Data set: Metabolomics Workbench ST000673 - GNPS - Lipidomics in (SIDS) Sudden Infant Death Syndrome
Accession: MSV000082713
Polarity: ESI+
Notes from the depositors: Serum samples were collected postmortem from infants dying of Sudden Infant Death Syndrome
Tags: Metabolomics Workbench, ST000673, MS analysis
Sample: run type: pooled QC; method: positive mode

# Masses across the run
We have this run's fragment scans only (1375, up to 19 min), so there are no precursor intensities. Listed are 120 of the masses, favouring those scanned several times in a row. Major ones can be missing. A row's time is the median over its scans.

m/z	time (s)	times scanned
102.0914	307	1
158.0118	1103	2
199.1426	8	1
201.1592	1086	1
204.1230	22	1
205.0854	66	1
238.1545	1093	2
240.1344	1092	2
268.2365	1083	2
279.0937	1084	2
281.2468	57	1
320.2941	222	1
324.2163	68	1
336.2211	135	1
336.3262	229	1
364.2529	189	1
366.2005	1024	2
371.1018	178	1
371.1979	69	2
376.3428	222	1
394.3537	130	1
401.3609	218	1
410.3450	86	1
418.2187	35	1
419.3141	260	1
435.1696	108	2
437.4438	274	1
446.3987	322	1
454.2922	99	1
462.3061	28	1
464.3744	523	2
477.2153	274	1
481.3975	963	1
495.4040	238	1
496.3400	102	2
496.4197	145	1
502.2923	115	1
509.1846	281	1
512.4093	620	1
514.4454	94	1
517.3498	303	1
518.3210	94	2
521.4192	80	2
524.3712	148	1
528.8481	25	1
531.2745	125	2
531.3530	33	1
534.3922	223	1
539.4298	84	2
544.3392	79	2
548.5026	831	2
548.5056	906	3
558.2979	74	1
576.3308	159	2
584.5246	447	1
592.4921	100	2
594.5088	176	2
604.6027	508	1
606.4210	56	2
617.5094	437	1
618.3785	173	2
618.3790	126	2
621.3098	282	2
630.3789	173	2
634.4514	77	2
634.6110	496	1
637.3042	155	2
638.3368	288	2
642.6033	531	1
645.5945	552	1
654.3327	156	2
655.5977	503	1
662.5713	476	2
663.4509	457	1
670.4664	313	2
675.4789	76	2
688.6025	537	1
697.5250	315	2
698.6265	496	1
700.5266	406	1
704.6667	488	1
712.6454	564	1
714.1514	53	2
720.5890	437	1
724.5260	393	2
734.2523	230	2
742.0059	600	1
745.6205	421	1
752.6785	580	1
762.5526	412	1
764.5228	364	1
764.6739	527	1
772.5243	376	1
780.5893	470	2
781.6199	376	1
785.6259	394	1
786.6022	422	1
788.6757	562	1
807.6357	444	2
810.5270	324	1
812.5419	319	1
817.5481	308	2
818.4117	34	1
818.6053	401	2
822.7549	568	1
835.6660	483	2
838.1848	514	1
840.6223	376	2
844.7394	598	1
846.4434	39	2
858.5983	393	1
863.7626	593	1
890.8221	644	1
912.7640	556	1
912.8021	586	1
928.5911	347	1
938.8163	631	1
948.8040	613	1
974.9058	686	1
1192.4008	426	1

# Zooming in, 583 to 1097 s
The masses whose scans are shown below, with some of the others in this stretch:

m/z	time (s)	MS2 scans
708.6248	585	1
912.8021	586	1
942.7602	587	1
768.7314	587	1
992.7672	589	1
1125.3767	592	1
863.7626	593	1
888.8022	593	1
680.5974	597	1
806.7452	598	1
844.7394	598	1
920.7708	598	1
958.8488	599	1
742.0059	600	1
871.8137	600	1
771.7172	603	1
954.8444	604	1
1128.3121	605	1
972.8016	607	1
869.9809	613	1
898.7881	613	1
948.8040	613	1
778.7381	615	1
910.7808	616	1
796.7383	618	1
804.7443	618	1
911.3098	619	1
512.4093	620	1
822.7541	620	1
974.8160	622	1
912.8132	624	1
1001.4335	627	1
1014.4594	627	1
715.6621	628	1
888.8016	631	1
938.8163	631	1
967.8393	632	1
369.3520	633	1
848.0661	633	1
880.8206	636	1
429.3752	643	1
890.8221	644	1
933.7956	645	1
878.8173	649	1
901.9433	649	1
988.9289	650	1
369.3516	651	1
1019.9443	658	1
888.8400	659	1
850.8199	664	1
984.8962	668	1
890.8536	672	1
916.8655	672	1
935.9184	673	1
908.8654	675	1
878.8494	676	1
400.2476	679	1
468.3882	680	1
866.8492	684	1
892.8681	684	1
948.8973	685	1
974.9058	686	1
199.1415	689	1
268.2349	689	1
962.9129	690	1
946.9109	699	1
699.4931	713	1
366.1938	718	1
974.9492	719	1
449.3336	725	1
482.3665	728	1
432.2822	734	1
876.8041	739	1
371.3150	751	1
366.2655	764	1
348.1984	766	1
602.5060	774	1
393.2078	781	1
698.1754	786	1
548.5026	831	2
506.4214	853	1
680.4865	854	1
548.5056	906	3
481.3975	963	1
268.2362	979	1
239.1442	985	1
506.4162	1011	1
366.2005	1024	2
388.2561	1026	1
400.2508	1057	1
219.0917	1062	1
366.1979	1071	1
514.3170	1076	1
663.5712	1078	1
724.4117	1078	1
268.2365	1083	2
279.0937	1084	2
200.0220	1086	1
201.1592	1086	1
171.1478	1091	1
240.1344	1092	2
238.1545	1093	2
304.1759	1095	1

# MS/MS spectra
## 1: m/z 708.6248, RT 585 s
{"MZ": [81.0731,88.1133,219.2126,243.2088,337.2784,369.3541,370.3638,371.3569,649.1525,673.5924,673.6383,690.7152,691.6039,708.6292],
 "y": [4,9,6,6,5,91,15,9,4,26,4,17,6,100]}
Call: Ion formula probably C47H82NO3+. (p = 0.77). Class: Steroids and steroid derivatives.
Peak formulas, by exact mass: m/z 708.6292 precursor; m/z 691.6039 C47H79O3+ (loss of NH3); m/z 673.5924 C47H77O2+ (loss of H2O + NH3); m/z 369.3541 C27H45+
Structure candidates for C47H78O3 [M+NH4]+, most likely first: 0.11 CCCCCC=CCC=CCC=CCC=CCCCC(=O)OC1CC(O)CC2CCC3C4CCC(C(C)CCCC(C)C)C4(C)CCC3C21C; 0.89 other

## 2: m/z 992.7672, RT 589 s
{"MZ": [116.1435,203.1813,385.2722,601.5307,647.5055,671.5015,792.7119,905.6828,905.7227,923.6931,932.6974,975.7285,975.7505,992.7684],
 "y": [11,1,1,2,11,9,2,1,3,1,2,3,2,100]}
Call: Ion formula probably C65H102NO6+. (p = 0.84). Class: Glycerolipids.
Peak formulas, by exact mass: m/z 992.7684 precursor; m/z 792.7119 C49H94NO6+; m/z 671.5015 C45H67O4+; m/z 647.5055 C43H67O4+; m/z 385.2722 C25H37O3+

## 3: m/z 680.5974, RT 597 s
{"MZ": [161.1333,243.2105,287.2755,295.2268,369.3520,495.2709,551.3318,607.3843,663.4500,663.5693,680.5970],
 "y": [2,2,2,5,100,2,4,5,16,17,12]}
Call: C45H78NO3+; most likely C45H74O3 as [M+NH4]+. No structure assigned. (p = 1.00). Class: Steroids and steroid derivatives.
Peak formulas, by exact mass: m/z 680.5970 precursor; m/z 663.5693 C45H75O3+ (loss of NH3); m/z 369.3520 C27H45+; m/z 295.2268 C18H31O3+

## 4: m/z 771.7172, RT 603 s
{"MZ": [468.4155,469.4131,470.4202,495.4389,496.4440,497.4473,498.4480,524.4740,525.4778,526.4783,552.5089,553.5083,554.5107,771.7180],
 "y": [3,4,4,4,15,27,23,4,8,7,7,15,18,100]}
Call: Ion formula probably C46H95N2O6+. Another ion of the same compound would help confirm this.

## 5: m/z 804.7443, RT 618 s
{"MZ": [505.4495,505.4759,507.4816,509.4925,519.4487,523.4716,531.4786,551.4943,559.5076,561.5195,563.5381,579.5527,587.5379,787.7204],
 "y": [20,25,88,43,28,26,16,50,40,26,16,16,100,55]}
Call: Ion formula probably C51H98NO5+. (p = 0.80). Class: Glycerolipids.
Peak formulas, by exact mass: m/z 787.7204 C51H95O5+ (loss of NH3); m/z 587.5379 C39H71O3+; m/z 563.5381 C37H71O3+; m/z 559.5076 C37H67O3+; m/z 531.4786 C35H63O3+; m/z 523.4716 C33H63O4+; m/z 509.4925 C33H65O3+; m/z 505.4495 C32H59NO3+•

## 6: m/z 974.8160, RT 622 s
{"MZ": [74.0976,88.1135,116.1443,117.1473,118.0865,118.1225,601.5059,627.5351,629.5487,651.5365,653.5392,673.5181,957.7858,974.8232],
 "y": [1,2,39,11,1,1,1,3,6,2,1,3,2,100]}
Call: Ion formula probably C63H108NO6+. (p = 0.79).
Peak formulas, by exact mass: m/z 974.8232 precursor; m/z 957.7858 C63H105O6+ (loss of NH3); m/z 673.5181 C45H69O4+; m/z 651.5365 C43H71O4+; m/z 629.5487 C41H73O4+; m/z 627.5351 C41H71O4+

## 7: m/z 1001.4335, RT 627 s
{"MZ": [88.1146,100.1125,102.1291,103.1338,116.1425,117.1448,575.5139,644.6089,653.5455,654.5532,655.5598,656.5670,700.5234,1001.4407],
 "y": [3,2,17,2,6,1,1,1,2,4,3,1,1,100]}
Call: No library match. Formula: undetermined. Fragments with one fitting formula: 116.1425 C7H18N+, 100.1125 C6H14N+.

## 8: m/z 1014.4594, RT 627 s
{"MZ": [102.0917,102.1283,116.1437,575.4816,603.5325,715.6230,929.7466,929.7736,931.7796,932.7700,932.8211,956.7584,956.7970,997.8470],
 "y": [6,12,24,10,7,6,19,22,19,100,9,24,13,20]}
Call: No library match. Formula: undetermined. Fragments with one fitting formula: 116.1437 C7H18N+, 102.1283 C6H16N+, 102.0917 C5H12NO+.

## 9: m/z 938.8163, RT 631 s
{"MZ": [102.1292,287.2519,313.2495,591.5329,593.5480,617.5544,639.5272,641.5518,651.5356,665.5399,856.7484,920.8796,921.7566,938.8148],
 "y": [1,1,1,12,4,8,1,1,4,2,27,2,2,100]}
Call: Ion formula probably C60H108NO6+. (p = 0.59).
Peak formulas, by exact mass: m/z 938.8148 precursor; m/z 856.7484 C55H100O6+•; m/z 651.5356 C43H71O4+; m/z 641.5518 C42H73O4+; m/z 593.5480 C38H73O4+; m/z 591.5329 C38H71O4+

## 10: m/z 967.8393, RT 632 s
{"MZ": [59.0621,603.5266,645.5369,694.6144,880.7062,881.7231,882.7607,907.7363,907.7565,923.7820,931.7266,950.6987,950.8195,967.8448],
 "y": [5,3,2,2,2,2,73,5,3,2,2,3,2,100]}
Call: Ion formula probably C61H111N2O6+. Another ion of the same compound would help confirm this.

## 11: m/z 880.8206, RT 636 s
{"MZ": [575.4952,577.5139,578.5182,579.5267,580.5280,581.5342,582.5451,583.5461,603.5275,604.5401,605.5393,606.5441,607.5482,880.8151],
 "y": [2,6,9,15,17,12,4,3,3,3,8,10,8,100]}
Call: Ion formula probably C55H108NO6+. The selected precursor is its M+2 isotope peak. (p = 0.64)

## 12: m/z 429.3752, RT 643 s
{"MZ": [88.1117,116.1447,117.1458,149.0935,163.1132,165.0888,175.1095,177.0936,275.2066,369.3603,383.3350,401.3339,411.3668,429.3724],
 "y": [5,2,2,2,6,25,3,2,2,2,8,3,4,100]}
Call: Ion formula probably C29H49O2+. A better scan would help confirm this.

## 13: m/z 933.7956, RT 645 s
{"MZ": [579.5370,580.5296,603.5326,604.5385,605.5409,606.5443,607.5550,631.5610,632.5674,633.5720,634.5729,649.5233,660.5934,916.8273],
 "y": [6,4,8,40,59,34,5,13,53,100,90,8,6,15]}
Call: Ion formula probably C61H105O6+.

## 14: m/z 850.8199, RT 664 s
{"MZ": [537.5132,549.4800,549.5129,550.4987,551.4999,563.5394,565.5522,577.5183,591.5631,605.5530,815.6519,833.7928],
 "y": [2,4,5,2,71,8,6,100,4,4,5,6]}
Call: Ion formula probably C54H108NO5+.

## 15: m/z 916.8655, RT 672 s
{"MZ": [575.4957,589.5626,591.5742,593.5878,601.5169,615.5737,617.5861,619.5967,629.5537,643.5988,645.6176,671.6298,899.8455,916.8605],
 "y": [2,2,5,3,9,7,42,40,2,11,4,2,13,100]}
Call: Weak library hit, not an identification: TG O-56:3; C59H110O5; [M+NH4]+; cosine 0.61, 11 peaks. Formula: undetermined.

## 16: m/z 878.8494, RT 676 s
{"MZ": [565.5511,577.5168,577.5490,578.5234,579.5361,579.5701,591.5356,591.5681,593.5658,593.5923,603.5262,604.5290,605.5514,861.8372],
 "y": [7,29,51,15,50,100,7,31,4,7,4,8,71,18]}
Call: Ion formula probably C56H112NO5+. A better scan would help confirm this.

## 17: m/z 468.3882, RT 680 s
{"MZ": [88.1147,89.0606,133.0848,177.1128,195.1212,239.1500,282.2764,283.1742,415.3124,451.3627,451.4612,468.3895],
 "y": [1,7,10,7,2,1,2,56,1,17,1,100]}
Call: [M+NH4]+ of C24H50O7; a weak lead is Hexaethylene glycol monododecyl ether, CCCCCCCCCCCCOCCOCCOCCOCCOCCOCCO or something close to it. (p = 0.51).
Peak formulas, by exact mass: m/z 468.3895 precursor; m/z 451.3627 C24H51O7+ (loss of NH3); m/z 283.1742 C12H27O7+
Structure candidates for C24H50O7 [M+NH4]+, most likely first: 0.27 Hexaethylene glycol monododecyl ether, CCCCCCCCCCCCOCCOCCOCCOCCOCCOCCO; 0.04 CCCCCCCCCCC(C)OCCOCCOCCOCCOCCOCCO (in silico); 0.03 CCCCCCCC(CCCC)OCCOCCOCCOCCOCCOCCO; 0.66 other

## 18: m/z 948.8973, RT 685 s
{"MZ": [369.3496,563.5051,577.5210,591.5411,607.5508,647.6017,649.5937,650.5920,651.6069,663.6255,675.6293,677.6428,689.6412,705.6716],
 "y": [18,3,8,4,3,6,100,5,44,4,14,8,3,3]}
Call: Ion formula C60H118NO6+; adduct and structure open. A better scan would help confirm this.

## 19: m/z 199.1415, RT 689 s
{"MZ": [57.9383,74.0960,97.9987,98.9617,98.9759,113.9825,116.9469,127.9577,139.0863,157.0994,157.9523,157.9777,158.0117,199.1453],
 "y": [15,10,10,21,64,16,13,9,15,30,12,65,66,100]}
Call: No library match. Formula: undetermined. Fragments with one fitting formula: 74.0960 C4H12N+.

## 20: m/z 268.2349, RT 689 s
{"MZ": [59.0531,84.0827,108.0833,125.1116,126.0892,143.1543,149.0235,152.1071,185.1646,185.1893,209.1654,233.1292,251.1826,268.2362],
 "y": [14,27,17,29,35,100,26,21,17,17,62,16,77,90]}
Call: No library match. Formula: undetermined. Fragments with one fitting formula: 143.1543 C8H19N2+.

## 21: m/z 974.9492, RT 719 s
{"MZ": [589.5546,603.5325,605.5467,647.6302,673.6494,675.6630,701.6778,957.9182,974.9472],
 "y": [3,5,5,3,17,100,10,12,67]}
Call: Ion formula probably C63H124NO5+.
Peak formulas, by exact mass: m/z 974.9472 precursor; m/z 957.9182 C63H121O5+ (loss of NH3); m/z 701.6778 C47H89O3+; m/z 675.6630 C45H87O3+; m/z 673.6494 C45H85O3+

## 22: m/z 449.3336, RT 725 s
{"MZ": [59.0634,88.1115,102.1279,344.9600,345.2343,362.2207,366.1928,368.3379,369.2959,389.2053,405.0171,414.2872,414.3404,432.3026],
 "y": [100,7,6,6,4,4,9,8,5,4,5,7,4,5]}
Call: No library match. Formula: undetermined. Fragments with one fitting formula: 102.1279 C6H16N+, 88.1115 C5H14N+.

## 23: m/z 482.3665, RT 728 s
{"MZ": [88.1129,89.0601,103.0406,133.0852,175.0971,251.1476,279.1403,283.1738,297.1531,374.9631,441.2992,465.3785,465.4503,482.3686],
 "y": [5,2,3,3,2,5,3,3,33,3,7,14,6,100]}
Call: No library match. Formula: undetermined. Fragments with one fitting formula: 89.0601 C4H9O2+, 88.1129 C5H14N+.

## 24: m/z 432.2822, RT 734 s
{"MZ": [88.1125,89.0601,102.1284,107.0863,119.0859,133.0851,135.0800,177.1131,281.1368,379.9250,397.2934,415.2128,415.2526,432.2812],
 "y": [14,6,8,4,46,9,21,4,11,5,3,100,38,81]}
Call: Ion formula probably C18H42NO10+. This spectrum alone may not be enough to confirm it. (p = 0.69).
Peak formulas, by exact mass: m/z 432.2812 precursor; m/z 415.2526 C18H39O10+ (loss of NH3); m/z 177.1131 C8H17O4+; m/z 135.0800 C9H11O+; m/z 133.0851 C6H13O3+; m/z 119.0859 C9H11+; m/z 107.0863 C8H11+; m/z 89.0601 C4H9O2+

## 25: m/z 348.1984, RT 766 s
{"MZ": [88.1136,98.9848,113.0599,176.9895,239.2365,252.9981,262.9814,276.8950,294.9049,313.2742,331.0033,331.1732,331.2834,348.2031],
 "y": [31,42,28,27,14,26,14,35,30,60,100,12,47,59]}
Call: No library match. Formula: undetermined. Neutral losses: NH3 to 331.1732.

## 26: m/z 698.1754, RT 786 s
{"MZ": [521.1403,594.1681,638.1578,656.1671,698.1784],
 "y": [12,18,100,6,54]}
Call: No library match. Formula candidates: C24H37NNaO21+, score 0.10.

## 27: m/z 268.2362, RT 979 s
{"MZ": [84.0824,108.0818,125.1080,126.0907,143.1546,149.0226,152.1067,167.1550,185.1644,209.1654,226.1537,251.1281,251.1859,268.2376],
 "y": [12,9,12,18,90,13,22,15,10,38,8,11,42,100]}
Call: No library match. Formula: undetermined. Fragments with one fitting formula: 143.1546 C8H19N2+.

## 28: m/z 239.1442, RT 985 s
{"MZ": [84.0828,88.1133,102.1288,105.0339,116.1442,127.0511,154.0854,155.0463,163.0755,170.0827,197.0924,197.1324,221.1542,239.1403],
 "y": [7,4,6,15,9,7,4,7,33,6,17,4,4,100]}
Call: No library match. Formula: undetermined. Fragments with one fitting formula: 116.1442 C7H18N+.

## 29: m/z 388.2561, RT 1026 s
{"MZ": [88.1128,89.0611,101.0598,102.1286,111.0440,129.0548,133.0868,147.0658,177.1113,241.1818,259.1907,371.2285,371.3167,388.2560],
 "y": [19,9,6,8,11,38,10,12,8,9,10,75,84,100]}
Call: Ion formula probably C16H38NO9+. (p = 0.73).
Peak formulas, by exact mass: m/z 388.2560 precursor; m/z 371.2285 C16H35O9+ (loss of NH3); m/z 259.1907 C14H27O4+; m/z 177.1113 C8H17O4+; m/z 147.0658 C6H11O4+; m/z 133.0868 C6H13O3+; m/z 129.0548 C6H9O3+; m/z 111.0440 C6H7O2+; m/z 101.0598 C5H9O2+

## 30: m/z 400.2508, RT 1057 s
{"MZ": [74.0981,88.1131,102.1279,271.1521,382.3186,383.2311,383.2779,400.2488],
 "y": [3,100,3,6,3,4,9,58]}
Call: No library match. Formula candidates: C21H38NO4S+, score 0.47. Fragments with one fitting formula: 88.1131 C5H14N+.

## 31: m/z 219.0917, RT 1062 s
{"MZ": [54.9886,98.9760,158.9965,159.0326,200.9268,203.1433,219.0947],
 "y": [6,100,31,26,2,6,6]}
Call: Likely metal adduct ion. (p = 0.71)

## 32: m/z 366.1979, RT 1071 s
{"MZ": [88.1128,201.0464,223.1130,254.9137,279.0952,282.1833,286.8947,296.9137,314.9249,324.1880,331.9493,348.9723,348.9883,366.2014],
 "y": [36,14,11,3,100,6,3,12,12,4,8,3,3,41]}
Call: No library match. Formula candidates: C24H29ClN+, score 0.17. Fragments with one fitting formula: 88.1128 C5H14N+.

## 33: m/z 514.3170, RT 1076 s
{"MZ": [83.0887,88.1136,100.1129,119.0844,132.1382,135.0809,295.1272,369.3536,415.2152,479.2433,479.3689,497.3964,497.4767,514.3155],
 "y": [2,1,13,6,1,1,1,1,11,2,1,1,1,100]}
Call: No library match. Formula: undetermined. Fragments with one fitting formula: 132.1382 C7H18NO+, 100.1129 C6H14N+.

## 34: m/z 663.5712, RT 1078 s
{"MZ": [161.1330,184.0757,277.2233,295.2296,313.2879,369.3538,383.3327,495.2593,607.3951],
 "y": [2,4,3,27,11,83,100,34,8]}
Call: Ion formula probably C45H75O3+. This spectrum alone may not be enough to confirm it. (p = 0.59).
Peak formulas, by exact mass: m/z 383.3327 C27H43O+; m/z 369.3538 C27H45+; m/z 313.2879 C23H37+

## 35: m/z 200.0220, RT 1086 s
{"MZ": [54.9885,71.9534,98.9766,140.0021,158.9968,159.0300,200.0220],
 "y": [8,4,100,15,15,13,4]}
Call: Probably not a sample metabolite as such: calcium adduct ion, CaC6H10NO4+. (p = 0.80)

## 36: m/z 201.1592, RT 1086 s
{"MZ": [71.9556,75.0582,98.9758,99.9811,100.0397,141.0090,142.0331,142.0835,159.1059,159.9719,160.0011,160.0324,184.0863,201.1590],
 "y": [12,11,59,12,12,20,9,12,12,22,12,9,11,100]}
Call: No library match. Formula: undetermined. Fragments with one fitting formula: 100.0397 C4H6NO2+.

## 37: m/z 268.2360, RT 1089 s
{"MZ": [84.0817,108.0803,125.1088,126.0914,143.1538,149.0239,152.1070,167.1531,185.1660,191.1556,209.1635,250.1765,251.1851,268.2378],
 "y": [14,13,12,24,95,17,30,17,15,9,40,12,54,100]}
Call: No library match. Formula: undetermined. Neutral losses: C3H9N to 209.1635. Fragments with one fitting formula: 143.1538 C8H19N2+, 108.0803 C7H10N+.

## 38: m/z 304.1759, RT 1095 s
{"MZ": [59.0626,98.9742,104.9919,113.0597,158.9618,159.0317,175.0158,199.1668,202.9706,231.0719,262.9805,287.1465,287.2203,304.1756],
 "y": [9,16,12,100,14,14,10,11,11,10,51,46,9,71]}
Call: Ion formula probably C15H22N5O2+. This spectrum alone may not be enough to confirm it.

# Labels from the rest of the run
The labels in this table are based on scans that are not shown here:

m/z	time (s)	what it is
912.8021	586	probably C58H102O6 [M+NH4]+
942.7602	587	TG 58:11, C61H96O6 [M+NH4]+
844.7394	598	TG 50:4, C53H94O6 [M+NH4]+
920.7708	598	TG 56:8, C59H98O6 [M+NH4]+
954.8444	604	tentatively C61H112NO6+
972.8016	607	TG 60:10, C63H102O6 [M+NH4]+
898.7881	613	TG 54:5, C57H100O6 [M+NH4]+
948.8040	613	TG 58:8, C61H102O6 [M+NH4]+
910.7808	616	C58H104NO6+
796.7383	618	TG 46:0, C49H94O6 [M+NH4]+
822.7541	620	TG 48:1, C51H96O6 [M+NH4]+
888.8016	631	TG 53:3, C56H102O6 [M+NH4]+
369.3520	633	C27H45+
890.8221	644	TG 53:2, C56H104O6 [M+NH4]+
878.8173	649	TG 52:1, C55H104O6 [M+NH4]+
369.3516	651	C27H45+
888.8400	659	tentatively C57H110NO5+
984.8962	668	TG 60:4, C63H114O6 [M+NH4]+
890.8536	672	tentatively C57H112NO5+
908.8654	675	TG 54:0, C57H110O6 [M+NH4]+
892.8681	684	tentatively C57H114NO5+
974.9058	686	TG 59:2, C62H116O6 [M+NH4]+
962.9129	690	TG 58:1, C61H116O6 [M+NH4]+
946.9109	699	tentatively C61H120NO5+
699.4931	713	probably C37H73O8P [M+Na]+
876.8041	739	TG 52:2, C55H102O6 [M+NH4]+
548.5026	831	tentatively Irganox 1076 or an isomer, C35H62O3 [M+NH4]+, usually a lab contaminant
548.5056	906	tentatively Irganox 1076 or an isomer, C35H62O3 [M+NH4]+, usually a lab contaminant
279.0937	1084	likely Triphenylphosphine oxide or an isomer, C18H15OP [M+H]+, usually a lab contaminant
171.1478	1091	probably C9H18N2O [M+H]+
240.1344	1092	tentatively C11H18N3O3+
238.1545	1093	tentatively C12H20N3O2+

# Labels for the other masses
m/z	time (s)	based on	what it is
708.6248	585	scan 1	tentatively C47H82NO3+
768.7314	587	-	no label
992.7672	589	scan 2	tentatively C65H102NO6+
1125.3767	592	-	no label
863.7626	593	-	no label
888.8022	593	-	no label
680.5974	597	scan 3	probably C45H74O3 [M+NH4]+
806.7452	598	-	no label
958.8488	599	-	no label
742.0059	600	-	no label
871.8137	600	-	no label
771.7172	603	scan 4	tentatively C46H95N2O6+
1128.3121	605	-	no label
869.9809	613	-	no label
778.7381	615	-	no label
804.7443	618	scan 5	tentatively C51H98NO5+
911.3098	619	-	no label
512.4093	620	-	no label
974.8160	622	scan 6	tentatively C63H108NO6+
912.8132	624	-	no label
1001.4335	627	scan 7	no label
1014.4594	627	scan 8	no label
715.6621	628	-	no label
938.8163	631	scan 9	tentatively C60H108NO6+
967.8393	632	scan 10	tentatively C61H111N2O6+
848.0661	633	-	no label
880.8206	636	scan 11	perhaps an isotope peak of C55H108NO6+
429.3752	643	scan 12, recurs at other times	tentatively C29H49O2+ (perhaps background, or a peak's tail)
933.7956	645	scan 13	tentatively C61H105O6+
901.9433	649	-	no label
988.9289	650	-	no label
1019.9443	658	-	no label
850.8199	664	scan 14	tentatively C54H108NO5+
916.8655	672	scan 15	no label
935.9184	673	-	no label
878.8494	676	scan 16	tentatively C56H112NO5+
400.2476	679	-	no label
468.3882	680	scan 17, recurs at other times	tentatively Hexaethylene glycol monododecyl ether or an isomer, C24H50O7 [M+NH4]+, usually a lab contaminant (perhaps background, or a peak's tail)
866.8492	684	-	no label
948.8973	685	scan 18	probably C60H118NO6+
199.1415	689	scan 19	no label
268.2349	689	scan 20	no label
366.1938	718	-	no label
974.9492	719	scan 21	tentatively C63H124NO5+
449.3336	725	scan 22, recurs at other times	no label (perhaps background, or a peak's tail)
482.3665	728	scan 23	no label
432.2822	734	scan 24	tentatively C18H42NO10+
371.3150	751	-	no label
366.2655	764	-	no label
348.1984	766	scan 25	no label
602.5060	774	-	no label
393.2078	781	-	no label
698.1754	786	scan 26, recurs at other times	no label (perhaps background, or a peak's tail)
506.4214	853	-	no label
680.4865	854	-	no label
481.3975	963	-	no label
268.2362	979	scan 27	no label
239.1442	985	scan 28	no label
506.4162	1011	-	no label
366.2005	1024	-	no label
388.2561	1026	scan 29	tentatively C16H38NO9+
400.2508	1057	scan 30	no label
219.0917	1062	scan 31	probably a metal adduct ion
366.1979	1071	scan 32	no label
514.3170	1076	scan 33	no label
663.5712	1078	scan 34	tentatively C45H75O3+
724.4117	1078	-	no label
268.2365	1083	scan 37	no label
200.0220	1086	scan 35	probably a calcium adduct ion
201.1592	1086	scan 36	no label
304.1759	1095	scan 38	tentatively C15H22N5O2+